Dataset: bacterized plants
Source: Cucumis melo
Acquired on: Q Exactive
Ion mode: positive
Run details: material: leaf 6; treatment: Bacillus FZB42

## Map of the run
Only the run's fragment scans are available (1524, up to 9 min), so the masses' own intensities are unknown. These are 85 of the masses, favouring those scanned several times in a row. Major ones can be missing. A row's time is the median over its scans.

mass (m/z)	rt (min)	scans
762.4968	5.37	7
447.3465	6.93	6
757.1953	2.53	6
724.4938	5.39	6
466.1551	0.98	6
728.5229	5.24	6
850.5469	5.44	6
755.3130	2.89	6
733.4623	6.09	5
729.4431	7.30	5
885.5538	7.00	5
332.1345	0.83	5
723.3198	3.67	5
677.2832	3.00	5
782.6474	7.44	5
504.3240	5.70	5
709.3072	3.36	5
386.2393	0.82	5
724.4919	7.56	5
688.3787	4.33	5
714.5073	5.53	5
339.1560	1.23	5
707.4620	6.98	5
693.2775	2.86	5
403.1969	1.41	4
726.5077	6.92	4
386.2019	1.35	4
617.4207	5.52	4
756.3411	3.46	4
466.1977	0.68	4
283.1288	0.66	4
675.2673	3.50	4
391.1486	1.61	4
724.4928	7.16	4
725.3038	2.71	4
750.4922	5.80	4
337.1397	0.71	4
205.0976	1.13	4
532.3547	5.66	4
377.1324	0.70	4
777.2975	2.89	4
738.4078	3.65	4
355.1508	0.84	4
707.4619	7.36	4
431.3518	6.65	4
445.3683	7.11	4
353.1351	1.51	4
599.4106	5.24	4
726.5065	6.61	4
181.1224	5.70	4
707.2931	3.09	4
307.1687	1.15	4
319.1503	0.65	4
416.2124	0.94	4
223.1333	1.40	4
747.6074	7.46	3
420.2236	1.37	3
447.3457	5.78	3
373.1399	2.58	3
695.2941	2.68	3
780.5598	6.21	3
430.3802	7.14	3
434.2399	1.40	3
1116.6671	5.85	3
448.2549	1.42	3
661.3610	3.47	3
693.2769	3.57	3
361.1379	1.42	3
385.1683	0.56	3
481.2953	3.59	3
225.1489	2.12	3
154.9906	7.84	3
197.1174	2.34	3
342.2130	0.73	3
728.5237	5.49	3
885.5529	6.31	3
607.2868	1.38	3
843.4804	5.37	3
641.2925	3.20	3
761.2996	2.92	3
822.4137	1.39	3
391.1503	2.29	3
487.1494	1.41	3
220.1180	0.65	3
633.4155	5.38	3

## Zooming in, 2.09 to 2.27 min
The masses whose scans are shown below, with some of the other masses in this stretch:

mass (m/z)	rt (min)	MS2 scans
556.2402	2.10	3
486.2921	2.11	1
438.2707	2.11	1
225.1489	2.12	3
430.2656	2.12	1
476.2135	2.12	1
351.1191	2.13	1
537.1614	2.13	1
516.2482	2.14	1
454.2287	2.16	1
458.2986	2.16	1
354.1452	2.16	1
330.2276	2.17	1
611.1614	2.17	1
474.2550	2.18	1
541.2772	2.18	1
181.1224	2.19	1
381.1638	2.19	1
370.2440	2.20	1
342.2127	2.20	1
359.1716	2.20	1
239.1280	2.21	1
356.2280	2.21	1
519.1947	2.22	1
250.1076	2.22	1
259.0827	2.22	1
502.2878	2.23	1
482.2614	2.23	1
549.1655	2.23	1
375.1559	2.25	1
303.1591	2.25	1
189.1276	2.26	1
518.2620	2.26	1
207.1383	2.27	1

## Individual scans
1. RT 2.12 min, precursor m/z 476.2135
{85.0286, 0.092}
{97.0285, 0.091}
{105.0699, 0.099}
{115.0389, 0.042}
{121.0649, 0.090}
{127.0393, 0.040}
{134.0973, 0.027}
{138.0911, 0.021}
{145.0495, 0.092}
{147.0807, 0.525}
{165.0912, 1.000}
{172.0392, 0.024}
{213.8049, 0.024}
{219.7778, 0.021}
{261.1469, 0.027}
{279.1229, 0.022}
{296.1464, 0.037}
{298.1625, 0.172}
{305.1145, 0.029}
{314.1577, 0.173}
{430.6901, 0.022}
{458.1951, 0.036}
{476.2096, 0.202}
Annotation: Ion C21H34NO11+, likely [M+NH4]+ of C21H30O11; structure open. Estimated probability 0.86.
Peak assignments:
  85.0286 = C4H5O2+
  97.0285 = C5H5O2+
  105.0699 = C8H9+
  115.0389 = C5H7O3+
  121.0649 = C8H9O+
  127.0393 = C6H7O3+
  145.0495 = C6H9O4+
  147.0807 = C10H11O+
  165.0912 = C10H13O2+
  476.2096 = precursor

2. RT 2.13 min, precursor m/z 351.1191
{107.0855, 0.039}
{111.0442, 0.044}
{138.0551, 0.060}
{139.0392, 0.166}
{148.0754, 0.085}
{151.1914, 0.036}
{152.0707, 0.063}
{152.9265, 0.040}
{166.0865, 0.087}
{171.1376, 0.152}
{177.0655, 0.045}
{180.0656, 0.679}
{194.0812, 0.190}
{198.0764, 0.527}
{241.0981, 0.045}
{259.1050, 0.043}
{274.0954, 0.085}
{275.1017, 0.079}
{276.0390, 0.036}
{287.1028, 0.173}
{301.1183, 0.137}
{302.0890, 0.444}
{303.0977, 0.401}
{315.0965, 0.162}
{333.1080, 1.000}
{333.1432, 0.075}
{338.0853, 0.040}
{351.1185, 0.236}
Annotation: Composition C16H19N2O7+; not identified further. Estimated probability 0.99.
Peak assignments:
  111.0442 = C6H7O2+
  138.0551 = C7H8NO2+
  139.0392 = C7H7O3+
  148.0754 = C9H10NO+
  152.0707 = C8H10NO2+
  166.0865 = C9H12NO2+
  177.0655 = C9H9N2O2+
  180.0656 = C9H10NO3+
  194.0812 = C10H12NO3+
  198.0764 = C9H12NO4+
  241.0981 = C14H13N2O2+
  275.1017 = C14H15N2O4+ (C2H4O3 lost)
  287.1028 = C15H15N2O4+ (CH2O2 + H2O lost)
  302.0890 = C15H14N2O5+•
  303.0977 = C15H15N2O5+ (CH4O2 lost)
  315.0965 = C16H15N2O5+ (2 H2O lost)
  333.1080 = C16H17N2O6+ (H2O lost)
  351.1185 = precursor

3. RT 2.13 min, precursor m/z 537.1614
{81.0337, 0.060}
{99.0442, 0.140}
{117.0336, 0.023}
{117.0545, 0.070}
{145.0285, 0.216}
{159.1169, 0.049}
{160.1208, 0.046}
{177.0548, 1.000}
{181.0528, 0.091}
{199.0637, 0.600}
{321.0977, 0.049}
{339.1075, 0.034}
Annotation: Small ions: 117.0545 C5H9O3+, 99.0442 C5H7O2+, 81.0337 C5H5O+. No confident formula. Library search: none.

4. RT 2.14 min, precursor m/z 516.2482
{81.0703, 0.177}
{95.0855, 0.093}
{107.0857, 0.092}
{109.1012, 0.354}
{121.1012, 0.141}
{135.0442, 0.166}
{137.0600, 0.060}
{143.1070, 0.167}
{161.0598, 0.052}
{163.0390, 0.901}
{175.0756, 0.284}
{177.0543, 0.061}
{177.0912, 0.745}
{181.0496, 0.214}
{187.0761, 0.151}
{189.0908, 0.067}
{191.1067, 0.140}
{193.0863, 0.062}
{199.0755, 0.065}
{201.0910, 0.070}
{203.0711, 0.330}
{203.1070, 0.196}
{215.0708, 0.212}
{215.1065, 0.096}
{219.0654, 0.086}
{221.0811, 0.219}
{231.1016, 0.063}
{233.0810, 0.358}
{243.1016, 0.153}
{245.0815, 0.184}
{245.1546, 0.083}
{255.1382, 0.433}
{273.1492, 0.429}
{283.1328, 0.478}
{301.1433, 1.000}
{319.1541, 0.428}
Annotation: Small ions: 143.1070 C8H15O2+, 121.1012 C9H13+, 109.1012 C8H13+, 107.0857 C8H11+, 95.0855 C7H11+, 81.0703 C6H9+. No confident formula. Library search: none.

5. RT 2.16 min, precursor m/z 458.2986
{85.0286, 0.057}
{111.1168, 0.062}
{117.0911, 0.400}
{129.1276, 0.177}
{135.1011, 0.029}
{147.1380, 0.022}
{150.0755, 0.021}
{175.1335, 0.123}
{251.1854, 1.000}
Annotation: Small ions: 129.1276 C8H17O+, 117.0911 C6H13O2+, 111.1168 C8H15+, 85.0286 C4H5O2+. No confident formula. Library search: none.

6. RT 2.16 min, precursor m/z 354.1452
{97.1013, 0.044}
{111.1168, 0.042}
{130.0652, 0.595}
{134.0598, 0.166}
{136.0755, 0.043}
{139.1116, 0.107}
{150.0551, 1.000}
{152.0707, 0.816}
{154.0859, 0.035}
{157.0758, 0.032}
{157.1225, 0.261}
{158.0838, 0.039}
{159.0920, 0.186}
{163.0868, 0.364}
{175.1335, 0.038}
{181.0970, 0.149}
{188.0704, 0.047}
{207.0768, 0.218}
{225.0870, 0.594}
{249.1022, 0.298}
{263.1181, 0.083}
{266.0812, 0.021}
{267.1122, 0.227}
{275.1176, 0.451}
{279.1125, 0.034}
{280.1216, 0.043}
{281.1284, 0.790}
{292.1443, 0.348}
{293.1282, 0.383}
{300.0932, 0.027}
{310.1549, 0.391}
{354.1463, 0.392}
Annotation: Ion C19H20N3O4+, likely [M+H]+ of C19H19N3O4; structure open. Estimated probability 0.86.
Ranked candidates for C19H19N3O4 [M+H]+:
  0.46 Cc1ncc(CO)c(C2NC(C(=O)O)Cc3c2[nH]c2ccccc32)c1O
  0.09 Cc1ncc(CO)c(C=NC(Cc2c[nH]c3ccccc23)C(=O)O)c1O
  0.03 O=C(O)C1=CC(=CC=NC(Cc2c[nH]c3ccccc23)C(=O)O)CCN1
  0.42 none of these
Peak assignments:
  97.1013 = C7H13+
  130.0652 = C9H8N+
  134.0598 = C8H8NO+
  136.0755 = C8H10NO+
  139.1116 = C9H15O+
  150.0551 = C8H8NO2+
  152.0707 = C8H10NO2+
  159.0920 = C10H11N2+
  163.0868 = C9H11N2O+
  181.0970 = C9H13N2O2+
  188.0704 = C11H10NO2+
  207.0768 = C10H11N2O3+
  225.0870 = C10H13N2O4+
  249.1022 = C16H13N2O+
  263.1181 = C17H15N2O+ (C2H5NO3 lost)
  267.1122 = C16H15N2O2+ (C3H5NO2 lost)
  275.1176 = C18H15N2O+ (CH5NO3 lost)
  281.1284 = C17H17N2O2+ (C2H3NO2 lost)
  292.1443 = C18H18N3O+ (CH2O3 lost)
  293.1282 = C18H17N2O2+ (CH3NO2 lost)
  310.1549 = C18H20N3O2+ (CO2 lost)
  354.1463 = precursor

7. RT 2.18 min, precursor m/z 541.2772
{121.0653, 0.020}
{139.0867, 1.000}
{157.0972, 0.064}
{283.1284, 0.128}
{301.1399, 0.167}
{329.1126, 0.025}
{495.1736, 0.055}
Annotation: Small ions: 157.0972 C7H13N2O2+, 139.0867 C7H11N2O+. No confident formula. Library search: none.

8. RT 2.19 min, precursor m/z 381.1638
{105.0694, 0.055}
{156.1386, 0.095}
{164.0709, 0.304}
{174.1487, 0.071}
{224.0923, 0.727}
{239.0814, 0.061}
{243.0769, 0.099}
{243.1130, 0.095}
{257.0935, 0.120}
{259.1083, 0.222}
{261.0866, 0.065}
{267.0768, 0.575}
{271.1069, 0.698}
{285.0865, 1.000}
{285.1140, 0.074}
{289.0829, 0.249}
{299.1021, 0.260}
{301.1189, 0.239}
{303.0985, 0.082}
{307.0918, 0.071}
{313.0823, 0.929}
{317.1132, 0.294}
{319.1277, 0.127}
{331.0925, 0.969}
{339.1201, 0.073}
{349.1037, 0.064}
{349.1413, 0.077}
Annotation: Small ions: 156.1386 C9H18NO+, 105.0694 C8H9+. No confident formula. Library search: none.

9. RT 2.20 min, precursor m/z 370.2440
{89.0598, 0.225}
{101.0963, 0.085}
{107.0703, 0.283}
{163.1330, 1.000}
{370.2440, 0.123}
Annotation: Ranked ion formulas (unconfirmed): C16H36NO8+ 0.85. The first would be C16H32O8 as [M+NH4]+. If C16H36NO8+: assigned product ions: 163.1330 C8H19O3+, 107.0703 C4H11O3+, 101.0963 C6H13O+, 89.0598 C4H9O2+. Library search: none.

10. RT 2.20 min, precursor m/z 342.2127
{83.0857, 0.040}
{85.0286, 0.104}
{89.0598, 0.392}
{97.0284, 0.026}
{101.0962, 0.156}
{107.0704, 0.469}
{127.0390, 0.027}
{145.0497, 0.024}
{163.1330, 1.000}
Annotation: [M+NH4]+ of C14H28O8; probably CCCCOCCOCCOC1OC(CO)C(O)C(O)C1O or a near isomer. Estimated probability 0.74.
Peak assignments:
  83.0857 = C6H11+
  85.0286 = C4H5O2+
  89.0598 = C4H9O2+
  101.0962 = C6H13O+
  107.0704 = C4H11O3+
  163.1330 = C8H19O3+

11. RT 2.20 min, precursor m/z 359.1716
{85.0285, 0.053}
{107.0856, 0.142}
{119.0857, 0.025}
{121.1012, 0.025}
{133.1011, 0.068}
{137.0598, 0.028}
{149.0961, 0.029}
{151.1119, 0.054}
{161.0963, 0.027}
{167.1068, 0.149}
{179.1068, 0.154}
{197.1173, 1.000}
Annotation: Ion C17H27O8+, likely [M+H]+ of C17H26O8; structure open. Estimated probability 0.99.
Peak assignments:
  85.0285 = C4H5O2+
  107.0856 = C8H11+
  133.1011 = C10H13+
  151.1119 = C10H15O+
  167.1068 = C10H15O2+
  179.1068 = C11H15O2+
  197.1173 = C11H17O3+

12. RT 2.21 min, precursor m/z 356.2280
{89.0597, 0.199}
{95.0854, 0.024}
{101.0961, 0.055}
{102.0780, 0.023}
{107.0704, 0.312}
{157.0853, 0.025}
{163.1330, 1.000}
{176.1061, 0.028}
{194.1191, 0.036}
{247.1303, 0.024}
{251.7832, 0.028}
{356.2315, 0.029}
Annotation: Best ion formula, uncertain: C15H34NO8+. Estimated probability 0.70.
Peak assignments:
  89.0597 = C4H9O2+
  101.0961 = C6H13O+
  107.0704 = C4H11O3+
  163.1330 = C8H19O3+
  356.2315 = precursor

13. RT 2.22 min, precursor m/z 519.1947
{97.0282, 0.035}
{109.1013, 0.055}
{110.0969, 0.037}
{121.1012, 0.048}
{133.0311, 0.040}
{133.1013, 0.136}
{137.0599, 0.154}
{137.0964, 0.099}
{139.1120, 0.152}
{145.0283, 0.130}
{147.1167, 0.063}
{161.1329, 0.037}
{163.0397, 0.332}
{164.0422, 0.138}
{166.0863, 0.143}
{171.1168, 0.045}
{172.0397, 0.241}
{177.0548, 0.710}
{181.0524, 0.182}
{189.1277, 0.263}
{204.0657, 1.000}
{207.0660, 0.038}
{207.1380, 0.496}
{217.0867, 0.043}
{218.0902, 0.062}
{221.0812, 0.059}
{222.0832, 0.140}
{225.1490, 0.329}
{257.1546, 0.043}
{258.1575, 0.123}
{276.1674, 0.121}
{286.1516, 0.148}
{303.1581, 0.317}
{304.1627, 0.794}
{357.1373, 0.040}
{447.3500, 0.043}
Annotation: Small ions: 147.1167 C11H15+, 139.1120 C9H15O+, 137.0964 C9H13O+, 133.1013 C10H13+, 109.1013 C8H13+. No confident formula. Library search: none.

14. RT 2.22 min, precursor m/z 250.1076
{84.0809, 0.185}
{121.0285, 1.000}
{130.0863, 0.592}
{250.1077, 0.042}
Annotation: Ion C13H16NO4+, likely [M+H]+ of C13H15NO4; structure open. Estimated probability 0.98.
Ranked candidates for C13H15NO4 [M+H]+:
  0.12 1-(4-hydroxybenzoyl)piperidine-2-carboxylic acid, O=C(O)C1CCCCN1C(=O)c1ccc(O)cc1
  0.05 1-(4-hydroxybenzoyl)-2-methylpyrrolidine-2-carboxylic acid, CC1(C(=O)O)CCCN1C(=O)c1ccc(O)cc1
  0.83 none of these
Peak assignments:
  84.0809 = C5H10N+
  121.0285 = C7H5O2+
  130.0863 = C6H12NO2+
  250.1077 = precursor

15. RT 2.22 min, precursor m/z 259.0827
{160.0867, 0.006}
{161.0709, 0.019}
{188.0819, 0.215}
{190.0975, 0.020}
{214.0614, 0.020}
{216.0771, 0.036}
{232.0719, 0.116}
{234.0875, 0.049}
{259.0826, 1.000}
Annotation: Ion C12H11N4O3+, likely [M+H]+ of C12H10N4O3; structure open. Estimated probability 0.96. Likely class: Pteridines and derivatives.
Ranked candidates for C12H10N4O3 [M+H]+:
  0.09 8-methoxy-7-methyl-1H-benzo[g]pteridine-2,4-dione, COc1cc2nc3[nH]c(=O)[nH]c(=O)c3nc2cc1C
  0.07 11-hydroxylumichrome, Cc1cc2nc3[nH]c(=O)[nH]c(=O)c3nc2cc1CO
  0.84 none of these
Peak assignments:
  161.0709 = C9H9N2O+ (C3H2N2O2 lost)
  188.0819 = C10H10N3O+ (C2HNO2 lost)
  214.0614 = C11H8N3O2+ (CH3NO lost)
  216.0771 = C11H10N3O2+ (HNCO lost)
  232.0719 = C11H10N3O3+ (HCN lost)
  259.0826 = precursor

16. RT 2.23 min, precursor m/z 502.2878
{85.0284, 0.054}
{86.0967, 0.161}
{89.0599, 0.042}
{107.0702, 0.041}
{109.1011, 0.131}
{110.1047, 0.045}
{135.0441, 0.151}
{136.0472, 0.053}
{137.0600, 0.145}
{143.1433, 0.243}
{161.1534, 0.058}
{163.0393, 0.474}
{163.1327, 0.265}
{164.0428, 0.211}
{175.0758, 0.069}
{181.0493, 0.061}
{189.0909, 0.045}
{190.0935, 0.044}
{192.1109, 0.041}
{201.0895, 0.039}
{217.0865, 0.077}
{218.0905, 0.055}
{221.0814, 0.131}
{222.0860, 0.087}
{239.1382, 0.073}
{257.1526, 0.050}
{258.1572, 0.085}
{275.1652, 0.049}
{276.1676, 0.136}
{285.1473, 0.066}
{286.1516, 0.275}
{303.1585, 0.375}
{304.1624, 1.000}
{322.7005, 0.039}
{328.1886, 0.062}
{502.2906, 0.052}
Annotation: Small ions: 163.1327 C8H19O3+, 161.1534 C9H21O2+, 143.1433 C9H19O+, 109.1011 C8H13+, 86.0967 C5H12N+, 85.0284 C4H5O2+. No confident formula. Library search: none.

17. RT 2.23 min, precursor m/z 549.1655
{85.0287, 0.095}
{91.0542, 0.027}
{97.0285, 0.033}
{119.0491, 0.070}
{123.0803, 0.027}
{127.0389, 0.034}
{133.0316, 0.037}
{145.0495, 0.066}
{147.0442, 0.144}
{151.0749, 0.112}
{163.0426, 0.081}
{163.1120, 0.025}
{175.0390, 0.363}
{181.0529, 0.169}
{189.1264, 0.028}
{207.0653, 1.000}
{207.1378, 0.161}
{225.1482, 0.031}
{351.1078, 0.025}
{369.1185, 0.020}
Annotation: Best ion formula, uncertain: C23H33O13S+. Estimated probability 0.83.
Peak assignments:
  85.0287 = C4H5O2+
  119.0491 = C8H7O+
  145.0495 = C6H9O4+
  147.0442 = C9H7O2+
  151.0749 = C9H11O2+
  163.0426 = C6H11O3S+
  175.0390 = C10H7O3+
  181.0529 = C6H13O4S+
  207.0653 = C11H11O4+
  207.1378 = C13H19O2+

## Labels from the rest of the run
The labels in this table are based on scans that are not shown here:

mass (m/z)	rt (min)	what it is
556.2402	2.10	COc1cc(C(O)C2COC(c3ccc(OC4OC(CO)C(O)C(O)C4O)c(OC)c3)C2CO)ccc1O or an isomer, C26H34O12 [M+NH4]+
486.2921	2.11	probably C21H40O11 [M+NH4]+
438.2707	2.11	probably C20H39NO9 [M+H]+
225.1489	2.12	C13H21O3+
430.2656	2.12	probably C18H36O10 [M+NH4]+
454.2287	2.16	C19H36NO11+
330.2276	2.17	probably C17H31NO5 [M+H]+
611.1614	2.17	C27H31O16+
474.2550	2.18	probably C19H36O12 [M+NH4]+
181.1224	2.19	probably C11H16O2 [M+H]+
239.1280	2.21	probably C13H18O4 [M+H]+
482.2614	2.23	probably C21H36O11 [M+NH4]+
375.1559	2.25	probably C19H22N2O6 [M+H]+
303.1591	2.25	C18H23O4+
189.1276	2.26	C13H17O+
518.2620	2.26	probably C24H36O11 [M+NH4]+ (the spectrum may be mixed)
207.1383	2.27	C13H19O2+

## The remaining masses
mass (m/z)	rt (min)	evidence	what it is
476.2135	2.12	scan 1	probably C21H30O11 [M+NH4]+
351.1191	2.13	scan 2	C16H19N2O7+
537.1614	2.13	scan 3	no label
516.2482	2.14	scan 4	no label
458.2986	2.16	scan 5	no label
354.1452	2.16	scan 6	probably C19H19N3O4 [M+H]+
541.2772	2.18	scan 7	no label
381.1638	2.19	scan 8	no label
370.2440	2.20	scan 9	no label
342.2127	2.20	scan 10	likely CCCCOCCOCCOC1OC(CO)C(O)C(O)C1O or an isomer, C14H28O8 [M+NH4]+, usually a lab contaminant
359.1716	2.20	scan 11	probably C17H26O8 [M+H]+
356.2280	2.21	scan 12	tentatively C15H34NO8+
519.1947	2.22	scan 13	no label
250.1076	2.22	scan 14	probably C13H15NO4 [M+H]+
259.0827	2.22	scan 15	probably C12H10N4O3 [M+H]+
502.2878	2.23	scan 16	no label
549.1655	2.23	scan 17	tentatively C23H33O13S+